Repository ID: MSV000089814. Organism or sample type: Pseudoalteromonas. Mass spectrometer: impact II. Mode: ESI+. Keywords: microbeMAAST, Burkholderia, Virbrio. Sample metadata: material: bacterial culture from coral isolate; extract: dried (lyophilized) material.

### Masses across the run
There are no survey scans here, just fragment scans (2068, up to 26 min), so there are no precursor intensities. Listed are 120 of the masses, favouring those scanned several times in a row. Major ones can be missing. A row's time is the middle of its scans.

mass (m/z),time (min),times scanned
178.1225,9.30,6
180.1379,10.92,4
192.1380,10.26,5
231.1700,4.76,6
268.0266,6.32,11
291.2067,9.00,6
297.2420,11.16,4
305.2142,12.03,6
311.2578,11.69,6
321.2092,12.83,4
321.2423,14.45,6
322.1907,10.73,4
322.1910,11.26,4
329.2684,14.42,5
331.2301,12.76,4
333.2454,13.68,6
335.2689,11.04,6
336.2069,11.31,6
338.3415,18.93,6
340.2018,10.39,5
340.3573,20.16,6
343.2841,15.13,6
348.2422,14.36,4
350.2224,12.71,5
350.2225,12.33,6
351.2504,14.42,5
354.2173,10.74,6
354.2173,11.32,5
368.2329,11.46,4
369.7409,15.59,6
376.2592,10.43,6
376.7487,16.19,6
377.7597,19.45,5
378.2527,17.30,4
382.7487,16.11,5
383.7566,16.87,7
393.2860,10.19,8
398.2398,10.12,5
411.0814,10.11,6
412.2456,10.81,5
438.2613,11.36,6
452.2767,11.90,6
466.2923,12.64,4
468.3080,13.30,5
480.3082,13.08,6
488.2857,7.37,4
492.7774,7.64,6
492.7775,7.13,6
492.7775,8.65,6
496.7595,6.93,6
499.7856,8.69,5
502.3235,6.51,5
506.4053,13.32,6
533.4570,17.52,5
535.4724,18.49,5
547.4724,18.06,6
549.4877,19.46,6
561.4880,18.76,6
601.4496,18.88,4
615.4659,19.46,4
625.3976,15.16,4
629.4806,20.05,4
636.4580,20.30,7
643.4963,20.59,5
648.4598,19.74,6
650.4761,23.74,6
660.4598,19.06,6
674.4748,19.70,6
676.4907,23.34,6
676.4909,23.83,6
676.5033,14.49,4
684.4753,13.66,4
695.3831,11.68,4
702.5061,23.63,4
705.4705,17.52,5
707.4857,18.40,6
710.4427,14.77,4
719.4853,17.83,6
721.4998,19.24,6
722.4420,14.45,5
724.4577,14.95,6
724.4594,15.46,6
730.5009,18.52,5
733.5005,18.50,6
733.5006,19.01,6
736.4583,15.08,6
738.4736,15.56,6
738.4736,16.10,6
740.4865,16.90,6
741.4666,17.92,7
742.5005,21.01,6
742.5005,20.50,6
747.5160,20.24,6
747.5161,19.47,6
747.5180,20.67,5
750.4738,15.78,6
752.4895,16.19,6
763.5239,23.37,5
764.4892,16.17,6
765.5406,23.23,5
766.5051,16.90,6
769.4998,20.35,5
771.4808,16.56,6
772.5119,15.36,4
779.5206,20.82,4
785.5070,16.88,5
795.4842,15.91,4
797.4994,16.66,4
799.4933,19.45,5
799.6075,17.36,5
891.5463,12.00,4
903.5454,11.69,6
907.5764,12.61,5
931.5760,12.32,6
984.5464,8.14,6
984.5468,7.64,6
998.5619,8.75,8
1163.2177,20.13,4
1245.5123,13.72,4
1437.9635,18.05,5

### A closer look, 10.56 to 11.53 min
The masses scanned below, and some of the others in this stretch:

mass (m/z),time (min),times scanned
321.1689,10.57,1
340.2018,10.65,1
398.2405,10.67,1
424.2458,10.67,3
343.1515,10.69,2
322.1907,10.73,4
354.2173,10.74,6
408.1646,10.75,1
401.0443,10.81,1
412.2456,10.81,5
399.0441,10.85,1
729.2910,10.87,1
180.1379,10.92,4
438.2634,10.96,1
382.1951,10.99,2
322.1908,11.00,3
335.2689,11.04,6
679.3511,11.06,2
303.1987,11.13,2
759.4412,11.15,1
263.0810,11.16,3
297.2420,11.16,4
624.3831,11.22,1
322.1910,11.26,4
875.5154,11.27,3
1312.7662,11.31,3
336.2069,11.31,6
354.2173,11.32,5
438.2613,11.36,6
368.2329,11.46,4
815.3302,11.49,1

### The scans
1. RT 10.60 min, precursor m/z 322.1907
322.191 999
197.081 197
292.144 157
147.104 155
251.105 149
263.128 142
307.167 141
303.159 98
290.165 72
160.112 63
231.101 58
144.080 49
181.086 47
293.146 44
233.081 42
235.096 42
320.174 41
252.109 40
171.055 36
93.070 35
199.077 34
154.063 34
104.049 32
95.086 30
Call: Ion formula C20H24N3O+; adduct and structure open. Likely class: Pyrroles. This scan alone may not settle the call.
Annotated peaks: 93.070: C7H9+; 95.086: C7H11+; 104.049: C7H6N+; 144.080: C10H10N+; 147.104: C10H13N+•; 160.112: C11H14N+; 171.055: C10H7N2O+; 251.105: C15H13N3O+•; 290.165: C19H20N3+ (CH4O lost); 292.144: C18H18N3O+ (C2H6 lost); 307.167: C19H21N3O+•; 322.191: precursor

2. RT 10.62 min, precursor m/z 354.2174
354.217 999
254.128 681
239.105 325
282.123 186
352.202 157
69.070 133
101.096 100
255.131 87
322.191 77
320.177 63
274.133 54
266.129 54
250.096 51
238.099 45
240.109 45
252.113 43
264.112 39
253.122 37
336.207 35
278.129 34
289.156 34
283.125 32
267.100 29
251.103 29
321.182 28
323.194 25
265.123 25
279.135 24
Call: Ion C21H28N3O2+, likely [M+H]+ of C21H27N3O2; structure open.
Annotated peaks: 69.070: C5H9+; 101.096: C6H13O+; 239.105: C14H13N3O+•; 252.113: C15H14N3O+; 253.122: C17H17O2+; 254.128: C15H16N3O+; 266.129: C16H16N3O+ (C5H12O lost); 274.133: C18H16N3+; 282.123: C16H16N3O2+ (C5H12 lost); 322.191: C20H24N3O+ (CH4O lost); 336.207: C21H26N3O+ (H2O lost); 354.217: precursor

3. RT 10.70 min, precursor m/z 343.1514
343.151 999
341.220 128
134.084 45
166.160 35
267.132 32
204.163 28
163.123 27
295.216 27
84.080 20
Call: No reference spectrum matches. No formula scored well. Fragments with one fitting formula: 163.123 C10H15N2+, 84.080 C5H10N+.

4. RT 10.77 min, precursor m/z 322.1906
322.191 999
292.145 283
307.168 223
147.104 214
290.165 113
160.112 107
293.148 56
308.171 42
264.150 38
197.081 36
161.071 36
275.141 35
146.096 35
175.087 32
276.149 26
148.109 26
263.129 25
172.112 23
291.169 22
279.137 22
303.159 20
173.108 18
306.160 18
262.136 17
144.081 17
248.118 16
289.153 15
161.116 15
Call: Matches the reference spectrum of Cycloprodigiosin. Formula C20H23N3O, ion [M+H]+, structure COC1=CC(c2ccc[nH]2)=NC1=Cc1[nH]c(C)c2c1C(C)CCC2.
Annotated peaks: 144.081: C10H10N+; 146.096: C10H12N+; 147.104: C10H13N+•; 160.112: C11H14N+; 161.071: C9H9N2O+; 172.112: C12H14N+; 173.108: C11H13N2+; 175.087: C10H11N2O+; 248.118: C16H14N3+ (C4H10O lost); 264.150: C17H18N3+ (C3H6O lost); 275.141: C18H17N3+•; 276.149: C18H18N3+ (C2H6O lost); 290.165: C19H20N3+ (CH4O lost); 292.145: C18H18N3O+ (C2H6 lost); 306.160: C19H20N3O+ (CH4 lost); 307.168: C19H21N3O+•; 322.191: precursor

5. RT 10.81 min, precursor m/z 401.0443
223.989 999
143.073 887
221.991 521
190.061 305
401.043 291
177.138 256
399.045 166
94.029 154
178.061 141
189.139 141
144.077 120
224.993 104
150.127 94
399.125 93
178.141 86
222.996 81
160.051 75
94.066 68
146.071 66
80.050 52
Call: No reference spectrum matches. No formula scored well. Fragments with one fitting formula: 150.127 C10H16N+, 146.071 C8H8N3+, 94.029 C5H4NO+, 80.050 C5H6N+.

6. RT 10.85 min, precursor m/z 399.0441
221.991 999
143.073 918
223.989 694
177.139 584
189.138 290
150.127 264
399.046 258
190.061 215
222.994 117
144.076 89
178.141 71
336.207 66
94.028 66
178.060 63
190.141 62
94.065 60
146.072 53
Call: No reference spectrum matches. Candidate ion formulas, none certain: C16H17Cl2N4O2S+ 0.73. The first would be C16H16Cl2N4O2S as [M+H]+. Assuming C16H17Cl2N4O2S+: fragment formulas: 221.991 C8H10Cl2NS+, 190.061 C9H8N3O2+, 189.138 C12H17N2+, 178.060 C8H8N3O2+, 146.072 C8H8N3+, 94.065 C6H8N+, 94.028 C5H4NO+.

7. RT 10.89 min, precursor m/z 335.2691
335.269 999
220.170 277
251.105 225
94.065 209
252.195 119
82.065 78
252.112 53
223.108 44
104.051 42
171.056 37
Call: Best ion formula, uncertain: C20H35N2O2+.
Annotated peaks: 82.065: C5H8N+; 94.065: C6H8N+; 220.170: C14H22NO+; 252.195: C15H26NO2+ (C5H9N lost); 335.269: precursor

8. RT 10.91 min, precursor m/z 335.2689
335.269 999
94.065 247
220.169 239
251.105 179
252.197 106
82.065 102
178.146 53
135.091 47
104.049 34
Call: Best ion formula, uncertain: C20H35N2O2+.
Annotated peaks: 82.065: C5H8N+; 94.065: C6H8N+; 104.049: C7H6N+; 135.091: C8H11N2+; 178.146: C11H18N2+•; 220.169: C14H22NO+; 252.197: C15H26NO2+ (C5H9N lost); 335.269: precursor

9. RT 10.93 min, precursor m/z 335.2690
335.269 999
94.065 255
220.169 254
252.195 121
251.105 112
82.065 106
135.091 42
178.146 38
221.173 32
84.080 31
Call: Best ion formula, uncertain: C20H35N2O2+.
Annotated peaks: 82.065: C5H8N+; 84.080: C5H10N+; 94.065: C6H8N+; 178.146: C11H18N2+•; 220.169: C14H22NO+; 252.195: C15H26NO2+ (C5H9N lost); 335.269: precursor

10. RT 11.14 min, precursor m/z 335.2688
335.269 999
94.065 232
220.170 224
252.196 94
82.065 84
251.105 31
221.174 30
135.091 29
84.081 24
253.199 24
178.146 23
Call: Best ion formula, uncertain: C20H35N2O2+.
Annotated peaks: 82.065: C5H8N+; 84.081: C5H10N+; 94.065: C6H8N+; 135.091: C8H11N2+; 220.170: C14H22NO+; 252.196: C15H26NO2+ (C5H9N lost); 335.269: precursor

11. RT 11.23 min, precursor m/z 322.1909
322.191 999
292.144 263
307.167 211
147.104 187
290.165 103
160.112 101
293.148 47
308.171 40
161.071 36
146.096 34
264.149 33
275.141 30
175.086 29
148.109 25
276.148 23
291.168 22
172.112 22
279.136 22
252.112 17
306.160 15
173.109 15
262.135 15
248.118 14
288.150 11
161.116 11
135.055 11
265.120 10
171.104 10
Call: [M+H]+, C20H23N3O, COC1=CC(c2ccc[nH]2)=NC1=Cc1[nH]c(C)c2c1C(C)CCC2, Cycloprodigiosin [level 2].
Annotated peaks: 135.055: C7H7N2O+; 146.096: C10H12N+; 147.104: C10H13N+•; 160.112: C11H14N+; 161.071: C9H9N2O+; 172.112: C12H14N+; 175.086: C10H11N2O+; 248.118: C16H14N3+ (C4H10O lost); 252.112: C15H14N3O+ (C5H10 lost); 264.149: C17H18N3+ (C3H6O lost); 275.141: C18H17N3+•; 276.148: C18H18N3+ (C2H6O lost); 288.150: C19H18N3+; 290.165: C19H20N3+ (CH4O lost); 292.144: C18H18N3O+ (C2H6 lost); 306.160: C19H20N3O+ (CH4 lost); 307.167: C19H21N3O+•; 322.191: precursor

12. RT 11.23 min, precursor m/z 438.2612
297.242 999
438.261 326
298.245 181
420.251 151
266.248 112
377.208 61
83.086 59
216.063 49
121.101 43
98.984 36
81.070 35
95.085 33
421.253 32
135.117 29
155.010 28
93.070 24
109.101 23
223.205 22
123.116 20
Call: Lipid: LPE 15:1 (C20H40NO7P, [M+H]+).
Annotated peaks: 83.086: C6H11+; 121.101: C9H13+; 216.063: C5H15NO6P+; 266.248: C17H32NO+; 297.242: C18H33O3+; 377.208: C18H34O6P+ (C2H7NO lost); 420.251: C20H39NO6P+ (H2O lost); 438.261: precursor

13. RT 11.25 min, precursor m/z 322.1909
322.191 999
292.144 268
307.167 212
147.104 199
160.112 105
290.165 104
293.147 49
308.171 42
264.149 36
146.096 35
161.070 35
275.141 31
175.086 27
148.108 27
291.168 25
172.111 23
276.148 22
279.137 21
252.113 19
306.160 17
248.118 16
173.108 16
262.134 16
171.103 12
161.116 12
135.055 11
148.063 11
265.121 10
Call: C20H23N3O, seen as [M+H]+. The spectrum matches Cycloprodigiosin, COC1=CC(c2ccc[nH]2)=NC1=Cc1[nH]c(C)c2c1C(C)CCC2 (MSI level 2). No standard was run, so an isomer is possible.
Annotated peaks: 135.055: C7H7N2O+; 146.096: C10H12N+; 147.104: C10H13N+•; 160.112: C11H14N+; 161.070: C9H9N2O+; 172.111: C12H14N+; 175.086: C10H11N2O+; 248.118: C16H14N3+ (C4H10O lost); 252.113: C15H14N3O+ (C5H10 lost); 262.134: C17H16N3+ (C3H8O lost); 264.149: C17H18N3+ (C3H6O lost); 275.141: C18H17N3+•; 276.148: C18H18N3+ (C2H6O lost); 290.165: C19H20N3+ (CH4O lost); 292.144: C18H18N3O+ (C2H6 lost); 306.160: C19H20N3O+ (CH4 lost); 307.167: C19H21N3O+•; 322.191: precursor

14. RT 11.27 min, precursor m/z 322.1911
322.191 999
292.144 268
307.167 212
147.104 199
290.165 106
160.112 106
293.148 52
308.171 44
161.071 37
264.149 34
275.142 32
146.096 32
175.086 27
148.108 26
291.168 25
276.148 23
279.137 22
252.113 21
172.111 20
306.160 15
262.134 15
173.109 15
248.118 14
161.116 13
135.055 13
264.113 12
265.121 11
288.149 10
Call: Putatively Cycloprodigiosin (C20H23N3O, [M+H]+): COC1=CC(c2ccc[nH]2)=NC1=Cc1[nH]c(C)c2c1C(C)CCC2 Stereochemistry is not determined. Compound class: Pyrroles.
Annotated peaks: 135.055: C7H7N2O+; 146.096: C10H12N+; 147.104: C10H13N+•; 160.112: C11H14N+; 161.071: C9H9N2O+; 172.111: C12H14N+; 175.086: C10H11N2O+; 248.118: C16H14N3+ (C4H10O lost); 252.113: C15H14N3O+ (C5H10 lost); 262.134: C17H16N3+ (C3H8O lost); 264.113: C16H14N3O+ (C4H10 lost); 264.149: C17H18N3+ (C3H6O lost); 275.142: C18H17N3+•; 288.149: C19H18N3+; 290.165: C19H20N3+ (CH4O lost); 292.144: C18H18N3O+ (C2H6 lost); 306.160: C19H20N3O+ (CH4 lost); 307.167: C19H21N3O+•; 322.191: precursor

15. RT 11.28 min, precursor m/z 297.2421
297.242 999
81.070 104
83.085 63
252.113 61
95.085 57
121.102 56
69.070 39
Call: Ion formula C18H33O3+; adduct and structure open.
Annotated peaks: 69.070: C5H9+; 81.070: C6H9+; 83.085: C6H11+; 95.085: C7H11+; 121.102: C9H13+; 297.242: precursor

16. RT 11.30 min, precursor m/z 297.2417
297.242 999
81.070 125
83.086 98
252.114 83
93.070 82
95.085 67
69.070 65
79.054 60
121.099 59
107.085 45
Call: Ion formula C18H33O3+; adduct and structure open.
Annotated peaks: 69.070: C5H9+; 79.054: C6H7+; 81.070: C6H9+; 83.086: C6H11+; 93.070: C7H9+; 95.085: C7H11+; 107.085: C8H11+; 297.242: precursor

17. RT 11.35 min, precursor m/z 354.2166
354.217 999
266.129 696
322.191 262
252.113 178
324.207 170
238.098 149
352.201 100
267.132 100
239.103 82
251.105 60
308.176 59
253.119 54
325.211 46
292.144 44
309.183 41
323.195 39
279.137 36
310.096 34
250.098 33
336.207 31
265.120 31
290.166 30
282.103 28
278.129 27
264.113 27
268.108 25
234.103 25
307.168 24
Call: Ion C21H28N3O2+, likely [M+H]+ of C21H27N3O2; structure open.
Annotated peaks: 238.098: C14H12N3O+; 252.113: C15H14N3O+; 266.129: C16H16N3O+ (C5H12O lost); 279.137: C19H19O2+ (C2H9N3 lost); 292.144: C18H18N3O+; 308.176: C19H22N3O+ (C2H6O lost); 322.191: C20H24N3O+ (CH4O lost); 324.207: C20H26N3O+ (CH2O lost); 336.207: C21H26N3O+ (H2O lost); 354.217: precursor

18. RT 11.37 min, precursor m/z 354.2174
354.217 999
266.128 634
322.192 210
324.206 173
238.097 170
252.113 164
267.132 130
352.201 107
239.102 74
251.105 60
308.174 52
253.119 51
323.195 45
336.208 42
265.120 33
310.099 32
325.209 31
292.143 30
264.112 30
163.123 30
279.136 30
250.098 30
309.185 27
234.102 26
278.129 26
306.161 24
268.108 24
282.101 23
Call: Ion C21H28N3O2+, likely [M+H]+ of C21H27N3O2; structure open.
Annotated peaks: 163.123: C10H15N2+; 238.097: C14H12N3O+; 252.113: C15H14N3O+; 266.128: C16H16N3O+ (C5H12O lost); 292.143: C18H18N3O+; 322.192: C20H24N3O+ (CH4O lost); 324.206: C20H26N3O+ (CH2O lost); 336.208: C21H26N3O+ (H2O lost); 354.217: precursor

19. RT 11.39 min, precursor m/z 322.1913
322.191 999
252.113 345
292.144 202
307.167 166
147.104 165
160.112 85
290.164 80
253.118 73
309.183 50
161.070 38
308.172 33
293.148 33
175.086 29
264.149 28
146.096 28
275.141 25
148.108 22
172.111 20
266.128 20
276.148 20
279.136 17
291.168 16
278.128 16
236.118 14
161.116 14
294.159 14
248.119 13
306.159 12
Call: [M+H]+, C20H23N3O, COC1=CC(c2ccc[nH]2)=NC1=Cc1[nH]c(C)c2c1C(C)CCC2, Cycloprodigiosin [level 2] Regioisomers cannot be ruled out by MS2.
Annotated peaks: 146.096: C10H12N+; 147.104: C10H13N+•; 160.112: C11H14N+; 161.070: C9H9N2O+; 172.111: C12H14N+; 175.086: C10H11N2O+; 248.119: C16H14N3+ (C4H10O lost); 252.113: C15H14N3O+ (C5H10 lost); 264.149: C17H18N3+ (C3H6O lost); 266.128: C16H16N3O+ (C4H8 lost); 278.128: C17H16N3O+ (C3H8 lost); 290.164: C19H20N3+ (CH4O lost); 292.144: C18H18N3O+ (C2H6 lost); 294.159: C18H20N3O+ (C2H4 lost); 306.159: C19H20N3O+ (CH4 lost); 307.167: C19H21N3O+•; 322.191: precursor

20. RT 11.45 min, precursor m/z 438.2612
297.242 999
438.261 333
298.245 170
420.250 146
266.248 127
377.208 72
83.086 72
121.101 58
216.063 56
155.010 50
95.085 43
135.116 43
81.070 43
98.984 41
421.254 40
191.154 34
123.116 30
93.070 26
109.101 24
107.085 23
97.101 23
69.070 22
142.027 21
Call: Lipid: LPE 15:1 (C20H40NO7P, [M+H]+).
Annotated peaks: 81.070: C6H9+; 83.086: C6H11+; 95.085: C7H11+; 98.984: H4O4P+; 121.101: C9H13+; 135.116: C10H15+; 155.010: C3H8O5P+; 216.063: C5H15NO6P+; 266.248: C17H32NO+; 297.242: C18H33O3+; 377.208: C18H34O6P+ (C2H7NO lost); 420.250: C20H39NO6P+ (H2O lost); 438.261: precursor

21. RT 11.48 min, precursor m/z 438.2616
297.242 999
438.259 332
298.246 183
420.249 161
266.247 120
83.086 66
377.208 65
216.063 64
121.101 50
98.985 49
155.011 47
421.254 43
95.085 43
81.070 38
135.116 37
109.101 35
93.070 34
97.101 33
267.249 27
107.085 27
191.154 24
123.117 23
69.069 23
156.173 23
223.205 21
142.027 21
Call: lysophosphatidylethanolamine; LPE 15:1; C20H40NO7P; [M+H]+.
Annotated peaks: 83.086: C6H11+; 95.085: C7H11+; 98.985: H4O4P+; 121.101: C9H13+; 155.011: C3H8O5P+; 216.063: C5H15NO6P+; 266.247: C17H32NO+; 297.242: C18H33O3+; 377.208: C18H34O6P+ (C2H7NO lost); 438.259: precursor

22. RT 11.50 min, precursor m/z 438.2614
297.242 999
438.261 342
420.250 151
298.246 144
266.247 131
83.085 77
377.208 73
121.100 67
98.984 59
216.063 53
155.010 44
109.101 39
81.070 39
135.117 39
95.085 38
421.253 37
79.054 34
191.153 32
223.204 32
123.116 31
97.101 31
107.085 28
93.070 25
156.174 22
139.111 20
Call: LPE 15:1, C20H40NO7P, [M+H]+; lysophosphatidylethanolamine by its class-specific fragments.
Annotated peaks: 83.085: C6H11+; 98.984: H4O4P+; 155.010: C3H8O5P+; 216.063: C5H15NO6P+; 266.247: C17H32NO+; 297.242: C18H33O3+; 377.208: C18H34O6P+ (C2H7NO lost); 420.250: C20H39NO6P+ (H2O lost); 438.261: precursor

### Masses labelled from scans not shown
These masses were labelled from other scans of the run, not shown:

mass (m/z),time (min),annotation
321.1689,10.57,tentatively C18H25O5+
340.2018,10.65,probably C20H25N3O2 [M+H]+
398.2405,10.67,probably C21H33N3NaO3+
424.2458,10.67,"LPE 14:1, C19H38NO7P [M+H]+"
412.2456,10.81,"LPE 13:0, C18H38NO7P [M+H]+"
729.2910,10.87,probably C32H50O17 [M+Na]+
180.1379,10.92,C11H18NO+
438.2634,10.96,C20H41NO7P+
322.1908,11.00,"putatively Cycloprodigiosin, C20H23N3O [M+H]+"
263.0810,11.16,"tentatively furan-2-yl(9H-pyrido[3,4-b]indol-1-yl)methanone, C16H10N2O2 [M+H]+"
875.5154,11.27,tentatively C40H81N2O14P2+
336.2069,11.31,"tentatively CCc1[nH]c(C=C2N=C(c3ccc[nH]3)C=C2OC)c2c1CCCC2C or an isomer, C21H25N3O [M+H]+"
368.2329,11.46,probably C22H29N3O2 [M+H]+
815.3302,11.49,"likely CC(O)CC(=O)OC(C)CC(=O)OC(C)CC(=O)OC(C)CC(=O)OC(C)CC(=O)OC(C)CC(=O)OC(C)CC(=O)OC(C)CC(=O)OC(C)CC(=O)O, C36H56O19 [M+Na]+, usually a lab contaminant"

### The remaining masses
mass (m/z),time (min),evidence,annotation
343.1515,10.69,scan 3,not assigned
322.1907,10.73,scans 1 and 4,"putatively Cycloprodigiosin, C20H23N3O [M+H]+"
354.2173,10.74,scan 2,probably C21H27N3O2 [M+H]+
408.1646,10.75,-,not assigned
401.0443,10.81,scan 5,not assigned
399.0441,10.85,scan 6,not assigned
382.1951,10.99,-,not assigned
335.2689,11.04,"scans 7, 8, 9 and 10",tentatively C20H35N2O2+
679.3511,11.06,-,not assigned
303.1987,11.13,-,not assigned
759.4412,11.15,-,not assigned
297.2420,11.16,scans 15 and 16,C18H33O3+
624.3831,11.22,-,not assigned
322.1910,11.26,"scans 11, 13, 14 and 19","putatively Cycloprodigiosin, C20H23N3O [M+H]+"
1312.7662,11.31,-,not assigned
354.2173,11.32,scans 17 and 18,probably C21H27N3O2 [M+H]+
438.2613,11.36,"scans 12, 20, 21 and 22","LPE 15:1, C20H40NO7P [M+H]+"